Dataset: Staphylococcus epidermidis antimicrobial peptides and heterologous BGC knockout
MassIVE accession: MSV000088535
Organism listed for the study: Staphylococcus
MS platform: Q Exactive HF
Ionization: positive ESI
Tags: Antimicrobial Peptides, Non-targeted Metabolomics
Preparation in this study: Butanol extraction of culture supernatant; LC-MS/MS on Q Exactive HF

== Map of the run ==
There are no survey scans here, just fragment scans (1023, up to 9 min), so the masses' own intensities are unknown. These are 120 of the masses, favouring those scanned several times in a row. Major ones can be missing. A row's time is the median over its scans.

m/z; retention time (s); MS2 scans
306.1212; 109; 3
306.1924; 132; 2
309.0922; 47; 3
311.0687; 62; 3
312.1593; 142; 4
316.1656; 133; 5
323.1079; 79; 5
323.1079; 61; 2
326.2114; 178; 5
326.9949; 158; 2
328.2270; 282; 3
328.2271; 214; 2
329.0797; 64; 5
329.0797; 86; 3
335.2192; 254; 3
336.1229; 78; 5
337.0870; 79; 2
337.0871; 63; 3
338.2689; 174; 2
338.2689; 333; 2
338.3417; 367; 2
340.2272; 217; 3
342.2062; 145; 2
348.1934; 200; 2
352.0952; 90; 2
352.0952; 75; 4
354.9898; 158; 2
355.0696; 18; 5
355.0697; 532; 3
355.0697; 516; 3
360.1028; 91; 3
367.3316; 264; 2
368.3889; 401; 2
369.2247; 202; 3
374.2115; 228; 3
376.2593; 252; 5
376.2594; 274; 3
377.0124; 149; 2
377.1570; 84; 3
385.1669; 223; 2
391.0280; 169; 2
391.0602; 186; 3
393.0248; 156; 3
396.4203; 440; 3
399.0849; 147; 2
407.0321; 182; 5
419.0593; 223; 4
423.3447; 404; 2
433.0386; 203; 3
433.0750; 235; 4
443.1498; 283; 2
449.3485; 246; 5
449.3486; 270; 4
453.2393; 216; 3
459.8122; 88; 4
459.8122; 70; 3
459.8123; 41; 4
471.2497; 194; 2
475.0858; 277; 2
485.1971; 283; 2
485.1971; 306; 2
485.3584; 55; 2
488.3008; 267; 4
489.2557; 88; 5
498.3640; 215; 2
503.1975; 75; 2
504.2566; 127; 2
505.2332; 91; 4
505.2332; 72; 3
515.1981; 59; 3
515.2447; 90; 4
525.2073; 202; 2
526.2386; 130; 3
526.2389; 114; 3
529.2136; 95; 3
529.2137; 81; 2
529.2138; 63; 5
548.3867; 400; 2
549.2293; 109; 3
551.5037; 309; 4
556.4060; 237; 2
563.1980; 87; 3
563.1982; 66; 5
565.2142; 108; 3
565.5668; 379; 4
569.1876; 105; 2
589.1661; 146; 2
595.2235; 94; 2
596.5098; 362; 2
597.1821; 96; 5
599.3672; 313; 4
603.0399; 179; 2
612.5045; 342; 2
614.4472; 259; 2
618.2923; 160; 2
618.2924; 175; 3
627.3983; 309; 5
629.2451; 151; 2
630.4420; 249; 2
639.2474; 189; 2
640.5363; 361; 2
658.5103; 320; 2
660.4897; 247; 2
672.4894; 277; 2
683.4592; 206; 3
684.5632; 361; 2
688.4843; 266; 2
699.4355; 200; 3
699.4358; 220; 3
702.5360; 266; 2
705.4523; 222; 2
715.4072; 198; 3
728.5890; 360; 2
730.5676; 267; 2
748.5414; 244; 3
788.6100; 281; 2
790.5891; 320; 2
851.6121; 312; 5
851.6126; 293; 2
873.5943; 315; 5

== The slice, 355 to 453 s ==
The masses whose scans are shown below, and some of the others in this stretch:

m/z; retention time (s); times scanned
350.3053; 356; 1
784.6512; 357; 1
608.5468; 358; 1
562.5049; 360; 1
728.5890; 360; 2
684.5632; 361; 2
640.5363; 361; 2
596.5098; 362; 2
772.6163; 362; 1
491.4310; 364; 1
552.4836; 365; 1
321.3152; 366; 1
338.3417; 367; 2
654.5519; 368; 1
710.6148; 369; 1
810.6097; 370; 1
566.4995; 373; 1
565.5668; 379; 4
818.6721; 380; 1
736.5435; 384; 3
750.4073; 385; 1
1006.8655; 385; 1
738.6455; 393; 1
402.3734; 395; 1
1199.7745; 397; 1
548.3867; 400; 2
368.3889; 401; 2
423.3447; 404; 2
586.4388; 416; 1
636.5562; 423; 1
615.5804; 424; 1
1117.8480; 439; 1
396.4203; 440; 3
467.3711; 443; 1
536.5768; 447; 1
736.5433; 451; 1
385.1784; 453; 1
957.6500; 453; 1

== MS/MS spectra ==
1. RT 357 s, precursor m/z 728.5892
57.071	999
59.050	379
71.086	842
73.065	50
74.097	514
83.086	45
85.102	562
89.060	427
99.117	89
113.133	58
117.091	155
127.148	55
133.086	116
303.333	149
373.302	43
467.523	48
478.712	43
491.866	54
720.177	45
Composition C38H82NO11+; not identified further.
Assigned peaks:
127.148: C9H19+
117.091: C6H13O2+
113.133: C8H17+
99.117: C7H15+
85.102: C6H13+
83.086: C6H11+
73.065: C4H9O+
71.086: C5H11+
59.050: C3H7O+
57.071: C4H9+

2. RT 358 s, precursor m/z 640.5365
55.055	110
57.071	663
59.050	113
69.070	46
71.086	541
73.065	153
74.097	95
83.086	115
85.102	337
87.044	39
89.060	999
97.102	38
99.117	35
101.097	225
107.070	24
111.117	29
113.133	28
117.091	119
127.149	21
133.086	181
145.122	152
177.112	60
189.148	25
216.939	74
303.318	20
Tentatively CCCCCCCCCCCCCCCCCCOCCOCCOCCOCCOCCOCCOCCOCCO or a related isomer (C34H70O9, [M+NH4]+).
Assigned peaks:
145.122: C8H17O2+
117.091: C6H13O2+
101.097: C6H13O+
85.102: C6H13+
83.086: C6H11+
73.065: C4H9O+
71.086: C5H11+
69.070: C5H9+
59.050: C3H7O+
57.071: C4H9+
55.055: C4H7+

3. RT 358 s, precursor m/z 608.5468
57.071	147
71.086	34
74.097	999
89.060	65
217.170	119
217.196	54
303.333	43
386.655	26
By mass alone: 89.060 C4H9O2+, 74.097 C4H12N+, 57.071 C4H9+. Formula: undetermined. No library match.

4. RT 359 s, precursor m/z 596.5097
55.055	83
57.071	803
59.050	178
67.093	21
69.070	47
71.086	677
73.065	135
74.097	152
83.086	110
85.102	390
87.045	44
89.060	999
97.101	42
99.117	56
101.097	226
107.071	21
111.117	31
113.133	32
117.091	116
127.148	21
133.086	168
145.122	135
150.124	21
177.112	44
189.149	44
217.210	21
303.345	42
Ion C32H70NO8+, likely [M+NH4]+ of C32H66O8; structure open. Class: Organooxygen compounds.
Structure candidates for C32H66O8 [M+NH4]+, most likely first:
CCCCCCCCCCCCCCCCCCOCCOCCOCCOCCOCCOCCOCCO: 49%
something else: 51%
Assigned peaks:
189.149: C10H21O3+
145.122: C8H17O2+
117.091: C6H13O2+
101.097: C6H13O+
99.117: C7H15+
97.101: C7H13+
87.045: C4H7O2+
85.102: C6H13+
83.086: C6H11+
73.065: C4H9O+
71.086: C5H11+
69.070: C5H9+
59.050: C3H7O+
57.071: C4H9+
55.055: C4H7+

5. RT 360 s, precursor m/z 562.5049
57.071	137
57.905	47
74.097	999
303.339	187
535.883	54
By mass alone: 74.097 C4H12N+. Tentative formulas, best first: C32H68NO6+, score 0.25. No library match.

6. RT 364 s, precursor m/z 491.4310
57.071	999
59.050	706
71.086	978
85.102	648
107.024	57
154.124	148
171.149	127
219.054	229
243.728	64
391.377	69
Best ion formula, uncertain: C28H59O6+. This ion alone may not settle the call.
Assigned peaks:
85.102: C6H13+
71.086: C5H11+
59.050: C3H7O+
57.071: C4H9+

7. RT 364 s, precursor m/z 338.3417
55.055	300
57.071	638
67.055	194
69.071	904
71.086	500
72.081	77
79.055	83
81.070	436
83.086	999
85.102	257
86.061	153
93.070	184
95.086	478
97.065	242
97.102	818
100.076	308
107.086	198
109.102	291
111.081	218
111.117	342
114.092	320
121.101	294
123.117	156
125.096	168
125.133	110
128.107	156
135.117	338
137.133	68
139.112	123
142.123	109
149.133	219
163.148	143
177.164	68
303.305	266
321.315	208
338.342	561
Ion C22H44NO+, likely [M+H]+ of C22H43NO; structure open. Class: Fatty Acyls.
Assigned peaks:
338.342: C22H44NO+ (precursor)
303.305: C22H39+ (H2O + NH3 lost)
177.164: C13H21+
163.148: C12H19+
149.133: C11H17+
142.123: C8H16NO+
139.112: C9H15O+
137.133: C10H17+
135.117: C10H15+
128.107: C7H14NO+
125.133: C9H17+
125.096: C8H13O+
123.117: C9H15+
121.101: C9H13+
114.092: C6H12NO+
111.117: C8H15+
111.081: C7H11O+
109.102: C8H13+
107.086: C8H11+
100.076: C5H10NO+
97.102: C7H13+
97.065: C6H9O+
95.086: C7H11+
93.070: C7H9+
86.061: C4H8NO+
85.102: C6H13+
83.086: C6H11+
81.070: C6H9+
79.055: C6H7+
72.081: C4H10N+
71.086: C5H11+
69.071: C5H9+
67.055: C5H7+
57.071: C4H9+
55.055: C4H7+

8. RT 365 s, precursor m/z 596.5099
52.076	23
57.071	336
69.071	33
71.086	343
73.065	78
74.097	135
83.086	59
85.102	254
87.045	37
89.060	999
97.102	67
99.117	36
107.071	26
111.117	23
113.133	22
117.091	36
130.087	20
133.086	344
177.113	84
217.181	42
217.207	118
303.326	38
Ion C32H70NO8+, likely [M+NH4]+ of C32H66O8; structure open.
Structure candidates for C32H66O8 [M+NH4]+, most likely first:
CCCCCCCCCCCCCCCCCCOCCOCCOCCOCCOCCOCCOCCO: 51%
something else: 49%
Assigned peaks:
217.181: C12H25O3+
97.102: C7H13+
85.102: C6H13+
83.086: C6H11+
73.065: C4H9O+
71.086: C5H11+
57.071: C4H9+

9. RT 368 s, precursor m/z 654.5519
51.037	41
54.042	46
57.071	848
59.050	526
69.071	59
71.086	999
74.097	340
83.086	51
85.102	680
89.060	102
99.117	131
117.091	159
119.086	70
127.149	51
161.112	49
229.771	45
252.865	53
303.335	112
Best ion formula, uncertain: C35H76NO9+. Class: Organooxygen compounds.
Assigned peaks:
127.149: C9H19+
119.086: C9H11+
117.091: C6H13O2+
99.117: C7H15+
85.102: C6H13+
83.086: C6H11+
71.086: C5H11+
69.071: C5H9+
59.050: C3H7O+
57.071: C4H9+

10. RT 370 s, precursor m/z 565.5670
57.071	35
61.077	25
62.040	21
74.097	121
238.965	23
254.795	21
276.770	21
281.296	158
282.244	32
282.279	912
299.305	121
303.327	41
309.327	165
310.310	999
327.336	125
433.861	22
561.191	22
[M+H]+ of C36H72N2O2; probably N-[2-(hexadecanoylamino)ethyl]octadecanamide, CCCCCCCCCCCCCCCCCC(=O)NCCNC(=O)CCCCCCCCCCCCCCC or a near isomer.
Assigned peaks:
310.310: C20H40NO+
309.327: C20H41N2+
282.279: C18H36NO+
281.296: C18H37N2+
74.097: C4H12N+

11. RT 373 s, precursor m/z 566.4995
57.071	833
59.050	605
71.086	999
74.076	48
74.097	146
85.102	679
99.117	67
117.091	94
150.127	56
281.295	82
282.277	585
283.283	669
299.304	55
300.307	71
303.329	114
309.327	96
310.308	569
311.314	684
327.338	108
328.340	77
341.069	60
By mass alone: 117.091 C6H13O2+, 99.117 C7H15+, 85.102 C6H13+, 74.097 C4H12N+, 71.086 C5H11+. Formula: undetermined. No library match.

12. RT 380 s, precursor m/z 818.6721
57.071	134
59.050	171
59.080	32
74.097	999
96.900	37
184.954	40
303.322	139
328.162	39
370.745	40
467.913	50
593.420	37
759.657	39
By mass alone: 74.097 C4H12N+, 59.050 C3H7O+. Formula: undetermined. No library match.

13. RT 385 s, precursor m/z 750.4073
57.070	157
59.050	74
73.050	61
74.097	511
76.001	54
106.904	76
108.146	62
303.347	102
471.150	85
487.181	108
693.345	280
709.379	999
By mass alone: 74.097 C4H12N+, 59.050 C3H7O+, 57.070 C4H9+. Tentative formulas, best first: C39H60NO13+, score 0.11. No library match.

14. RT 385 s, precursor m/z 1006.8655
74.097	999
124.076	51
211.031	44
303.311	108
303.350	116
By mass alone: 124.076 C7H10NO+, 74.097 C4H12N+. Formula: undetermined. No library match.

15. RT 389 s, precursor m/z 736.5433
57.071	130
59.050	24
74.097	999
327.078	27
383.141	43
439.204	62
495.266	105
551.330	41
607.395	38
By mass alone: 74.097 C4H12N+. Tentative formulas, best first: C46H75NO4P+, score 0.14. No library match.

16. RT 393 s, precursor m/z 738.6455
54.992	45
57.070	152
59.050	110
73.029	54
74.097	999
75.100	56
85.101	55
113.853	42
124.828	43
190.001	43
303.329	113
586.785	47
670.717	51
By mass alone: 85.101 C6H13+, 74.097 C4H12N+, 73.029 C3H5O2+, 59.050 C3H7O+, 57.070 C4H9+. Formula: undetermined. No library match.

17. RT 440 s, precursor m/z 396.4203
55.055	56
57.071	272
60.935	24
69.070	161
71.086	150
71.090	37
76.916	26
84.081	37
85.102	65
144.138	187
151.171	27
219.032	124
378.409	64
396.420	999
Composition C26H54NO+; not identified further.
Assigned peaks:
396.420: C26H54NO+ (precursor)
144.138: C8H18NO+
85.102: C6H13+
84.081: C5H10N+
71.086: C5H11+
69.070: C5H9+
57.071: C4H9+
55.055: C4H7+

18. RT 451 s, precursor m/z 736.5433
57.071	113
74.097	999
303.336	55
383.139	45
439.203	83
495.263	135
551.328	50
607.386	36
By mass alone: 74.097 C4H12N+, 57.071 C4H9+. Formula: undetermined. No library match.

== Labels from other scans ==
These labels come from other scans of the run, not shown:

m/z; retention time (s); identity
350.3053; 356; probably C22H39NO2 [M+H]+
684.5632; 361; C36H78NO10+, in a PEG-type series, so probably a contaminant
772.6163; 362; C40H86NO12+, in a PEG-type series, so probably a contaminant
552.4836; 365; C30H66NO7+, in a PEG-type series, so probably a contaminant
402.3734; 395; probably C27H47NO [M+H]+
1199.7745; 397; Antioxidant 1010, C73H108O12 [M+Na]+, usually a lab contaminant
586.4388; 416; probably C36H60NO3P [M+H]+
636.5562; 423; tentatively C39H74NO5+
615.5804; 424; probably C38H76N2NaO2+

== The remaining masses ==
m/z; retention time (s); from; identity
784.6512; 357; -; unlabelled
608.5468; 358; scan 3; unlabelled
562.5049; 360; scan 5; unlabelled
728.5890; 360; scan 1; C38H82NO11+, in a PEG-type series, so probably a contaminant
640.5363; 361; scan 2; tentatively CCCCCCCCCCCCCCCCCCOCCOCCOCCOCCOCCOCCOCCOCCO or an isomer, C34H70O9 [M+NH4]+, usually a lab contaminant
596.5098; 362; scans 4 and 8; probably C32H66O8 [M+NH4]+, in a PEG-type series, so probably a contaminant
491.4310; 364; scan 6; tentatively C28H59O6+
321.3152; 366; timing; probably [M+H-NH3]+ of the molecule that gives 338.3417 (C22H43NO)
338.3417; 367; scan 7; probably C22H43NO [M+H]+
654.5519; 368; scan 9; tentatively C35H76NO9+
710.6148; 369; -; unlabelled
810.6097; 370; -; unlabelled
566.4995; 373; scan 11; unlabelled
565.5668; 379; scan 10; likely N-[2-(hexadecanoylamino)ethyl]octadecanamide or an isomer, C36H72N2O2 [M+H]+, usually a lab contaminant
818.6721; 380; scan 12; unlabelled
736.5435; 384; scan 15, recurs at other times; unlabelled (perhaps background, or a peak's tail)
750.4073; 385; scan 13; unlabelled
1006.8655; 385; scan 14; unlabelled
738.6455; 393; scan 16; unlabelled
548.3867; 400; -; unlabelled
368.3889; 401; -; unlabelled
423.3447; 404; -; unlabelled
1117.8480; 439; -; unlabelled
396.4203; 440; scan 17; C26H54NO+
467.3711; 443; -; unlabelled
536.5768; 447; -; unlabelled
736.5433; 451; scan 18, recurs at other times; unlabelled (perhaps background, or a peak's tail)
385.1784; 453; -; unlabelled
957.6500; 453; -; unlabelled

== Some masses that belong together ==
- At 367 s, 2 masses probably come from one molecule, C22H43NO: 338.3417 [M+H]+ and 321.3152 [M+H-NH3]+.